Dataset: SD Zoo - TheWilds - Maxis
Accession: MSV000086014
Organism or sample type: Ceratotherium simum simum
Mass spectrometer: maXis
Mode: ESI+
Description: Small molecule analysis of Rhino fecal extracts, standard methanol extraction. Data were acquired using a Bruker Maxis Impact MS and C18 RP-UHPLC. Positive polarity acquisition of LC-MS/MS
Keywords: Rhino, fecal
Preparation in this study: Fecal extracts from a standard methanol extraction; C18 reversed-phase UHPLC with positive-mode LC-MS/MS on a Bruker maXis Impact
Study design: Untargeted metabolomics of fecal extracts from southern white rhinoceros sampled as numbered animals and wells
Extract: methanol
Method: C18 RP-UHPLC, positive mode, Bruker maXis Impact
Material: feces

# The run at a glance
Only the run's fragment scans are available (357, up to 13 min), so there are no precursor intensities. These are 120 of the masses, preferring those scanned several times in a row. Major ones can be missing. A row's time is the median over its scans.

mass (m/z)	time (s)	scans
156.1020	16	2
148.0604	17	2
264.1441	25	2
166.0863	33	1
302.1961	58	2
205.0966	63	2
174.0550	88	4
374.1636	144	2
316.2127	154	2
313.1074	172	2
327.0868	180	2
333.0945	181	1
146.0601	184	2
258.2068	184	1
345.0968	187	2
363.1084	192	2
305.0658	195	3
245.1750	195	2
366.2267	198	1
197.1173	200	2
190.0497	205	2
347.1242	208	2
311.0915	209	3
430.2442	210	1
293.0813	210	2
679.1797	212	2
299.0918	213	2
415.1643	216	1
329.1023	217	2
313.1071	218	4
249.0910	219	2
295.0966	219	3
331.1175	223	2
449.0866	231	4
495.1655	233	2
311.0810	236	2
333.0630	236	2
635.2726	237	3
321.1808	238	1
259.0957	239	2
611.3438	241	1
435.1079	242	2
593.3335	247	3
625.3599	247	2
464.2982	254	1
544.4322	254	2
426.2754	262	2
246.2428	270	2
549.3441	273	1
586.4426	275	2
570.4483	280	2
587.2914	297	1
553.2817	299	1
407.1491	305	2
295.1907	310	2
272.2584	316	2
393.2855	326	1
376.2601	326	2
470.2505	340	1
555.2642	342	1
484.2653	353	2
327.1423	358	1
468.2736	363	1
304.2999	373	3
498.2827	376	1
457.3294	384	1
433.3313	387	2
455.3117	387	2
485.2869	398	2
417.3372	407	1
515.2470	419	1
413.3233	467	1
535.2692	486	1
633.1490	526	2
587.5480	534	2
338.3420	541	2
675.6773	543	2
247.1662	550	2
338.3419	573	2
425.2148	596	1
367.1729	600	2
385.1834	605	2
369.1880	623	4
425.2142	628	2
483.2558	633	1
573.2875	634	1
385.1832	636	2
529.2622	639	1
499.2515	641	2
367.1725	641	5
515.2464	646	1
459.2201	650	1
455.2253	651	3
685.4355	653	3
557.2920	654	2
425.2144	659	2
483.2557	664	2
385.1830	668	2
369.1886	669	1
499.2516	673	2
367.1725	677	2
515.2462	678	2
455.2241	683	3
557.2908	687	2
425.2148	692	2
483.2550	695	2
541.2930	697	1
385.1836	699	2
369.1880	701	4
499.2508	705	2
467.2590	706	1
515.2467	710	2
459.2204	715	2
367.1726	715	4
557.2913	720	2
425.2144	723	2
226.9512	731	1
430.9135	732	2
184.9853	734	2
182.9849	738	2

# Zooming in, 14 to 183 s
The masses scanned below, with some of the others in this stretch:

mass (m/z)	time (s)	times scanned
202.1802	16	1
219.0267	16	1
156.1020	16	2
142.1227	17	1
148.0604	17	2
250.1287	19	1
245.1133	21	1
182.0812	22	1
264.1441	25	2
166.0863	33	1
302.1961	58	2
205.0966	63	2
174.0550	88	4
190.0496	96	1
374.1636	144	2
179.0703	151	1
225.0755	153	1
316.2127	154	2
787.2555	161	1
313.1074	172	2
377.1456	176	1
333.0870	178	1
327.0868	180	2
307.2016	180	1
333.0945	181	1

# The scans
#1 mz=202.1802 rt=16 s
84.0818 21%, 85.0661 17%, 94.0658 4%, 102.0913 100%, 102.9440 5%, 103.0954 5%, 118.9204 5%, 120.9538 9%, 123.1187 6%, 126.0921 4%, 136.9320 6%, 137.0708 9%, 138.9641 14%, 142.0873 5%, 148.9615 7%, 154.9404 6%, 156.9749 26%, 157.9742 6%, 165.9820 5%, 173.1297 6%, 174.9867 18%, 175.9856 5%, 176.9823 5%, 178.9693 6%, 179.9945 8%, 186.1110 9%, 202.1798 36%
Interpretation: [M+H]+ of C11H23NO2; best candidate, uncertain: 4-Hydroxy-1-(2-hydroxyethyl)-2,2,6,6-tetramethylpiperidine, CC1(C)CC(O)CC(C)(C)N1CCO.
Peak formulas, by exact mass: 84.0818 = C5H10N+ | 94.0658 = C6H8N+ | 102.0913 = C5H12NO+ | 202.1798 = C11H24NO2+ precursor
Candidates for C11H23NO2 [M+H]+, with the chance of each: 4-Hydroxy-1-(2-hydroxyethyl)-2,2,6,6-tetramethylpiperidine, CC1(C)CC(O)CC(C)(C)N1CCO, p=51% | 1-(2-hydroxyethyl)-2,2,5,5-tetramethylpiperidin-4-ol, CC1(C)CN(CCO)C(C)(C)CC1O, p=3% | not listed, p=46%

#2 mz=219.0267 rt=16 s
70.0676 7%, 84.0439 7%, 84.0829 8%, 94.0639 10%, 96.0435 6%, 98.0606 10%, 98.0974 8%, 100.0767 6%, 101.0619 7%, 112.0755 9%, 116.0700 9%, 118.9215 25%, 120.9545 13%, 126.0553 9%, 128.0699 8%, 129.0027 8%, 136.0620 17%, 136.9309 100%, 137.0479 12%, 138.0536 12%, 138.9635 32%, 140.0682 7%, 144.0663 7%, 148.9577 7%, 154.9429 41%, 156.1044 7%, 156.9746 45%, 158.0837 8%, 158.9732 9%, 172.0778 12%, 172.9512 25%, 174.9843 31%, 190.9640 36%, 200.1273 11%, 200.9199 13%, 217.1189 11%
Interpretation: Reads as inorganic or metal-containing ion. This scan alone may not settle the call.

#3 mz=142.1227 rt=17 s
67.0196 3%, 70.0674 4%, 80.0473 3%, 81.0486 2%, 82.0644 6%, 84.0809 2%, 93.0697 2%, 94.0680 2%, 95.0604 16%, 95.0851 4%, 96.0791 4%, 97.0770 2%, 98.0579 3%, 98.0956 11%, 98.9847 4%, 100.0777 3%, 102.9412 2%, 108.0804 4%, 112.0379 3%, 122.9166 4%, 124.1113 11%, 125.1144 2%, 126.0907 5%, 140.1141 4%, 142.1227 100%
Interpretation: Ion formula C8H16NO+; adduct and structure open. This scan alone may not settle the call.

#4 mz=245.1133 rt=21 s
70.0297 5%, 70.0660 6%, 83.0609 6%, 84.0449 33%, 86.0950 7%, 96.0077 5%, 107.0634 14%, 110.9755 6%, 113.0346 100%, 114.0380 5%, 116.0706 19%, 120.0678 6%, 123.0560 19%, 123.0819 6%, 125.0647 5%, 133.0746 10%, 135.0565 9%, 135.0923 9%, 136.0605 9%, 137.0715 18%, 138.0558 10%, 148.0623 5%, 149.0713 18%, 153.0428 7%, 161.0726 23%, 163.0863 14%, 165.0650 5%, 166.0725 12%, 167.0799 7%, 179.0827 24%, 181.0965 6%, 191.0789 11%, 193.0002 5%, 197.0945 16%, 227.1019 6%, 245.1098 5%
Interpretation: C10H17N2O5+; most likely C10H16N2O5 as [M+H]+. No structure assigned. Likely class: Diazines. This scan alone may not settle the call.
Peak formulas, by exact mass: 70.0297 = C3H4NO+ | 70.0660 = C4H8N+ | 83.0609 = C4H7N2+ | 84.0449 = C4H6NO+ | 96.0077 = C4H2NO2+ | 113.0346 = C4H5N2O2+ | 116.0706 = C5H10NO2+ | 123.0560 = C6H7N2O+ | 135.0923 = C8H11N2+ | 136.0605 = C4H10NO4+ | 137.0715 = C7H9N2O+ | 138.0558 = C7H8NO2+ | 149.0713 = C8H9N2O+ | 163.0863 = C9H11N2O+ | 165.0650 = C8H9N2O2+ | 181.0965 = C9H13N2O2+ (loss of CH2O2 + H2O) | 227.1019 = C10H15N2O4+ (loss of H2O)
Candidates for C10H16N2O5 [M+H]+, with the chance of each: OCC(O)Cc1cnc(C(O)C(O)CO)cn1, p=13% | 1-[6-(2,3-dihydroxypropyl)pyrazin-2-yl]propane-1,2,3-triol, OCC(O)Cc1cncc(C(O)C(O)CO)n1, p=9% | 1-[6-(3,3-dihydroxypropyl)pyrazin-2-yl]propane-1,2,3-triol, OCC(O)C(O)c1cncc(CCC(O)O)n1, p=3% | not listed, p=75%

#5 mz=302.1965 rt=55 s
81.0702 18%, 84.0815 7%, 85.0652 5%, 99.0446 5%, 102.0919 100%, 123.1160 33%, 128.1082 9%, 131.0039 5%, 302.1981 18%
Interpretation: [M+H]+ of C15H27NO5; best candidate, uncertain: CC1(C)CC(OC(=O)CCC(=O)O)CC(C)(C)N1CCO.
Peak formulas, by exact mass: 81.0702 = C6H9+ | 84.0815 = C5H10N+ | 85.0652 = C5H9O+ | 99.0446 = C5H7O2+ | 102.0919 = C5H12NO+ | 123.1160 = C9H15+ | 302.1981 = C15H28NO5+ precursor
Candidates for C15H27NO5 [M+H]+, with the chance of each: CC1(C)CC(OC(=O)CCC(=O)O)CC(C)(C)N1CCO, p=64% | CC1(C)CC(O)CC(C)(C)N1CCOC(=O)CCC(=O)O, p=5% | CCON1C(C)(C)CC(OC(=O)CCC(=O)O)CC1(C)C, p=4% | CC(O)N1C(C)(C)CC(OC(=O)CCC(=O)O)CC1(C)C, p=3% | not listed, p=24%

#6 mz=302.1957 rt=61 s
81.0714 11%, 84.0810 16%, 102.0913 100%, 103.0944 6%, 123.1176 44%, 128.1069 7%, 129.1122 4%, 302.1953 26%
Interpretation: [M+H]+ of C15H27NO5; best candidate, uncertain: CC1(C)CC(OC(=O)CCC(=O)O)CC(C)(C)N1CCO.
Peak formulas, by exact mass: 84.0810 = C5H10N+ | 102.0913 = C5H12NO+ | 123.1176 = C9H15+ | 128.1069 = C7H14NO+ | 302.1953 = C15H28NO5+ precursor
Candidates for C15H27NO5 [M+H]+, with the chance of each: CC1(C)CC(OC(=O)CCC(=O)O)CC(C)(C)N1CCO, p=66% | CC1(C)CC(O)CC(C)(C)N1CCOC(=O)CCC(=O)O, p=5% | CCON1C(C)(C)CC(OC(=O)CCC(=O)O)CC1(C)C, p=4% | CC(O)N1C(C)(C)CC(OC(=O)CCC(=O)O)CC1(C)C, p=3% | not listed, p=22%

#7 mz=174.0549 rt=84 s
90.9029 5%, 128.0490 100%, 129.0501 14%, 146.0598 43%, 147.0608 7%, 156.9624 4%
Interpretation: [M+H]+ of C10H7NO2; best candidate, uncertain: 2-quinolinecarboxylic acid, O=C(O)c1ccc2ccccc2n1. This scan alone may not settle the call.
Peak formulas, by exact mass: 128.0490 = C9H6N+ (loss of CH2O2) | 146.0598 = C9H8NO+ (loss of CO)
Candidates for C10H7NO2 [M+H]+, with the chance of each: 2-quinolinecarboxylic acid, O=C(O)c1ccc2ccccc2n1, p=60% | not listed, p=40%

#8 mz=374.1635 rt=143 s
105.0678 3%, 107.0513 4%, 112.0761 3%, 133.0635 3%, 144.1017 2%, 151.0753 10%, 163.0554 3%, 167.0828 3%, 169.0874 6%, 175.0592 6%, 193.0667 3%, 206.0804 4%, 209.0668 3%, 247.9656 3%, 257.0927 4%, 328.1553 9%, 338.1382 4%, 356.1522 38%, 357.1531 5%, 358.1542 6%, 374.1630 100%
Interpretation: Neutral losses: H2O to 356.1522. By mass alone: 112.0761 C6H10NO+. Formula: undetermined. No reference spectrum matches.

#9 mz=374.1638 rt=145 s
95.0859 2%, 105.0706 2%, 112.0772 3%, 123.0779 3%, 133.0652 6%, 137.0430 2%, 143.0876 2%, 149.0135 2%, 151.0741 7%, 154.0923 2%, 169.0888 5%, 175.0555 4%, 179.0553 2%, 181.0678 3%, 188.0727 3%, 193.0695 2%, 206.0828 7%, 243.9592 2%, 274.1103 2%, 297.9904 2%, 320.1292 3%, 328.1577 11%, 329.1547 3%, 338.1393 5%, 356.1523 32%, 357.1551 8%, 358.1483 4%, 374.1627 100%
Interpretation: Neutral losses: H2O to 356.1523, CH2O2 to 328.1577. By mass alone: 105.0706 C8H9+, 95.0859 C7H11+. Formula: undetermined. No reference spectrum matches.

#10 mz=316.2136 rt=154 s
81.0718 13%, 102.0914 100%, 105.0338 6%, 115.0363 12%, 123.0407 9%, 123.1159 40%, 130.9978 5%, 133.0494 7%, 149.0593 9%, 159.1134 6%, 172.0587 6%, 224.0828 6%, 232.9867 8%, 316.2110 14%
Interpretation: Ion formula probably C16H30NO5+. This scan alone may not settle the call.
Peak formulas, by exact mass: 102.0914 = C5H12NO+ | 105.0338 = C7H5O+ | 123.1159 = C9H15+ | 130.9978 = C4H3O5+ | 133.0494 = C5H9O4+ | 149.0593 = C9H9O2+ | 316.2110 = C16H30NO5+ precursor
Candidates for C16H29NO5 [M+H]+, with the chance of each: COC(=O)CCC(=O)OCCN1C(C)(C)CC(O)CC1(C)C, p=13% | COC(=O)CCC(=O)OC1CC(C)(C)N(CCO)C(C)(C)C1 (in silico), p=3% | not listed, p=84%

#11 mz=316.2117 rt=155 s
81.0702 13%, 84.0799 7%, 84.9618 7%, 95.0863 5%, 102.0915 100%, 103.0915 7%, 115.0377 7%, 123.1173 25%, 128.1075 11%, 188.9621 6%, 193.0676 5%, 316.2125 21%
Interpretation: C16H30NO5+; most likely C16H29NO5 as [M+H]+. No structure assigned.
Peak formulas, by exact mass: 81.0702 = C6H9+ | 84.0799 = C5H10N+ | 95.0863 = C7H11+ | 102.0915 = C5H12NO+ | 123.1173 = C9H15+ | 128.1075 = C7H14NO+ | 316.2125 = C16H30NO5+ precursor
Candidates for C16H29NO5 [M+H]+, with the chance of each: COC(=O)CCC(=O)OCCN1C(C)(C)CC(O)CC1(C)C, p=11% | CC1(C)CC(OC(=O)CCCC(=O)O)CC(C)(C)N1CCO (in silico), p=3% | COC(=O)CCC(=O)OC1CC(C)(C)N(CCO)C(C)(C)C1 (in silico), p=3% | not listed, p=83%

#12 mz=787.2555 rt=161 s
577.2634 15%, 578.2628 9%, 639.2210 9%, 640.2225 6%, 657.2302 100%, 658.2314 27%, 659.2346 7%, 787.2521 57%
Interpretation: Ion formula probably C31H44N6O16P+.

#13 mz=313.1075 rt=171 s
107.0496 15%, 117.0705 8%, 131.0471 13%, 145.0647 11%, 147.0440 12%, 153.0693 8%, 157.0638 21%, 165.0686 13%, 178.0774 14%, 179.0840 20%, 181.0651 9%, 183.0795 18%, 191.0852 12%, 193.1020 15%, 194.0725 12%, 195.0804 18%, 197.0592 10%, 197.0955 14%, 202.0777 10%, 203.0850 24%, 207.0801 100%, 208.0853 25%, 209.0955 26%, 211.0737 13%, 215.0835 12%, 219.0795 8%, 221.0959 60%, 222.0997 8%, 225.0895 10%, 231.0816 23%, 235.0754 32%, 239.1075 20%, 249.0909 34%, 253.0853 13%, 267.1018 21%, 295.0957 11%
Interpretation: C18H17O5+; most likely C18H16O5 as [M+H]+. No structure assigned.
Peak formulas, by exact mass: 107.0496 = C7H7O+ | 117.0705 = C9H9+ | 145.0647 = C10H9O+ | 147.0440 = C9H7O2+ | 153.0693 = C12H9+ | 178.0774 = C14H10+• | 181.0651 = C13H9O+ | 191.0852 = C15H11+ | 193.1020 = C15H13+ | 194.0725 = C14H10O+• | 195.0804 = C14H11O+ | 197.0592 = C13H9O2+ | 197.0955 = C14H13O+ | 203.0850 = C16H11+ | 207.0801 = C15H11O+ | 209.0955 = C15H13O+ | 219.0795 = C16H11O+ (loss of C2H6O4) | 221.0959 = C16H13O+ (loss of C2H4O4) | 231.0816 = C17H11O+ | 235.0754 = C16H11O2+ (loss of C2H6O3) | 239.1075 = C16H15O2+ (loss of C2H2O3) | 249.0909 = C17H13O2+ (loss of CH2O2 + H2O) | 253.0853 = C16H13O3+ (loss of C2H4O2) | 267.1018 = C17H15O3+ (loss of CH2O2) | 295.0957 = C18H15O4+ (loss of H2O)

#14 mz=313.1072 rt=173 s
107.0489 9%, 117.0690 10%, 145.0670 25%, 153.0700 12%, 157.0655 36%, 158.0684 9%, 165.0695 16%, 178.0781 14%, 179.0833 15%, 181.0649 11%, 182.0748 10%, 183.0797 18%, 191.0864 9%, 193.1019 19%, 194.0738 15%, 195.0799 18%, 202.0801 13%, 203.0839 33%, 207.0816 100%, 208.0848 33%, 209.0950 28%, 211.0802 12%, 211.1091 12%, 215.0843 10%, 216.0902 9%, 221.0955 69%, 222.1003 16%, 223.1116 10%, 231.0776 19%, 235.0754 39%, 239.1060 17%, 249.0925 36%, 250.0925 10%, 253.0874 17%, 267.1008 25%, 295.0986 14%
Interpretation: C18H17O5+; most likely C18H16O5 as [M+H]+. No structure assigned.
Peak formulas, by exact mass: 107.0489 = C7H7O+ | 117.0690 = C9H9+ | 153.0700 = C12H9+ | 157.0655 = C11H9O+ | 165.0695 = C13H9+ | 178.0781 = C14H10+• | 181.0649 = C13H9O+ | 183.0797 = C13H11O+ | 191.0864 = C15H11+ | 193.1019 = C15H13+ | 195.0799 = C14H11O+ | 207.0816 = C15H11O+ | 221.0955 = C16H13O+ (loss of C2H4O4) | 223.1116 = C16H15O+ (loss of C2H2O4) | 235.0754 = C16H11O2+ (loss of C2H6O3) | 239.1060 = C16H15O2+ (loss of C2H2O3) | 253.0874 = C16H13O3+ (loss of C2H4O2) | 267.1008 = C17H15O3+ (loss of CH2O2)

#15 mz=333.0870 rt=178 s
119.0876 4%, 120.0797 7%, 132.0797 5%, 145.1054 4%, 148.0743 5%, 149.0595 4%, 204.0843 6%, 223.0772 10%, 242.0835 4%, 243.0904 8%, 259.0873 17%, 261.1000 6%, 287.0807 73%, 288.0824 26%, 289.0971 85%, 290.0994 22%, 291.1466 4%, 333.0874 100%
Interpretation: C19H13N2O4+; most likely C19H12N2O4 as [M+H]+. No structure assigned.
Peak formulas, by exact mass: 259.0873 = C17H11N2O+ (loss of C2H2O3) | 287.0807 = C18H11N2O2+ (loss of CH2O2) | 289.0971 = C18H13N2O2+ (loss of CO2) | 333.0874 = C19H13N2O4+ precursor
Candidates for C19H12N2O4 [M+H]+, with the chance of each: O=C(O)C1=C2C(O)=Nc3cccc(c32)C2(C1)C(O)=Nc1ccccc12, p=13% | O=C(O)c1c2[nH]c3ccc(O)cc3c2cc2[nH]c3ccc(O)cc3c12, p=7% | not listed, p=80%

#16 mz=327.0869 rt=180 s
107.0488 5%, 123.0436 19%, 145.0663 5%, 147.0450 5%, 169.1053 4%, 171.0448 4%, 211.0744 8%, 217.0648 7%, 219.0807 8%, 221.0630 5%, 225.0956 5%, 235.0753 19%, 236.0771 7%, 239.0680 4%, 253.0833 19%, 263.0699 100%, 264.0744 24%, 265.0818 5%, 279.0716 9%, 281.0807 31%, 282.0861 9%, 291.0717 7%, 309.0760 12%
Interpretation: C18H15O6+; most likely C18H14O6 as [M+H]+. No structure assigned.
Peak formulas, by exact mass: 107.0488 = C7H7O+ | 147.0450 = C9H7O2+ | 171.0448 = C11H7O2+ | 211.0744 = C14H11O2+ | 217.0648 = C16H9O+ | 219.0807 = C16H11O+ | 235.0753 = C16H11O2+ (loss of C2H4O4) | 263.0699 = C17H11O3+ (loss of CH2O2 + H2O) | 281.0807 = C17H13O4+ (loss of CH2O2) | 309.0760 = C18H13O5+ (loss of H2O)

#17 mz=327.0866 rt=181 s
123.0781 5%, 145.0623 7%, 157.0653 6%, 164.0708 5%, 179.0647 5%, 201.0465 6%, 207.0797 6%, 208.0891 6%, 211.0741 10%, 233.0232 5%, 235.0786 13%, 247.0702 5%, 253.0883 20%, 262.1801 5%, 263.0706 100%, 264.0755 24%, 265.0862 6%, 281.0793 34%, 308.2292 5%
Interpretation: Ion formula C18H15O6+; adduct and structure open. This scan alone may not settle the call.

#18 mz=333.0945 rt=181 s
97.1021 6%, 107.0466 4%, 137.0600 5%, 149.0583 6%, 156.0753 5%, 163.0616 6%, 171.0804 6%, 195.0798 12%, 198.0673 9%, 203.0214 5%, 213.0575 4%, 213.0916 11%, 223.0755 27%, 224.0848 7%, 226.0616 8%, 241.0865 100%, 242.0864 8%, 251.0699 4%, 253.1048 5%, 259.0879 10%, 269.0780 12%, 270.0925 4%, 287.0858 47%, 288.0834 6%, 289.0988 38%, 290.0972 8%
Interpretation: Reads as metal adduct ion.

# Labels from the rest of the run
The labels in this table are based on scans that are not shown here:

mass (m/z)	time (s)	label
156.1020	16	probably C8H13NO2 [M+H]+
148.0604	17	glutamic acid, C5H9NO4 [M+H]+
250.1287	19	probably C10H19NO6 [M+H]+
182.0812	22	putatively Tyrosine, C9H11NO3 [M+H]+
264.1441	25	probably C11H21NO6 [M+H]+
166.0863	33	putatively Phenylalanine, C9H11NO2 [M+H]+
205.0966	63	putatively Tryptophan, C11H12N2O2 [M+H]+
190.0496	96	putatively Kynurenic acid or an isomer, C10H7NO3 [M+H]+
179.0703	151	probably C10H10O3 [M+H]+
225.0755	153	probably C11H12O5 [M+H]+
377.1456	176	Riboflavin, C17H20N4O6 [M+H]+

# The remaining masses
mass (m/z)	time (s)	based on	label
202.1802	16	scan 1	tentatively 4-Hydroxy-1-(2-hydroxyethyl)-2,2,6,6-tetramethylpiperidine, C11H23NO2 [M+H]+, usually a lab contaminant
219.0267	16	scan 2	probably an inorganic or metal-containing ion
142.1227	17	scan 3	probably C8H16NO+
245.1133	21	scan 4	probably C10H16N2O5 [M+H]+
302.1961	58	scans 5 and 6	tentatively CC1(C)CC(OC(=O)CCC(=O)O)CC(C)(C)N1CCO, C15H27NO5 [M+H]+, usually a lab contaminant
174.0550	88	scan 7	tentatively 2-quinolinecarboxylic acid, C10H7NO2 [M+H]+
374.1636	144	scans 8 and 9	no label
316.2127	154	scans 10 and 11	probably C16H29NO5 [M+H]+
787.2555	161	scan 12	tentatively C31H44N6O16P+
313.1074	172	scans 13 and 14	probably C18H16O5 [M+H]+
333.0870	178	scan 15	probably C19H12N2O4 [M+H]+
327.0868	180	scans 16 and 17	probably C18H14O6 [M+H]+
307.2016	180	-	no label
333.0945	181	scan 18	probably a metal adduct ion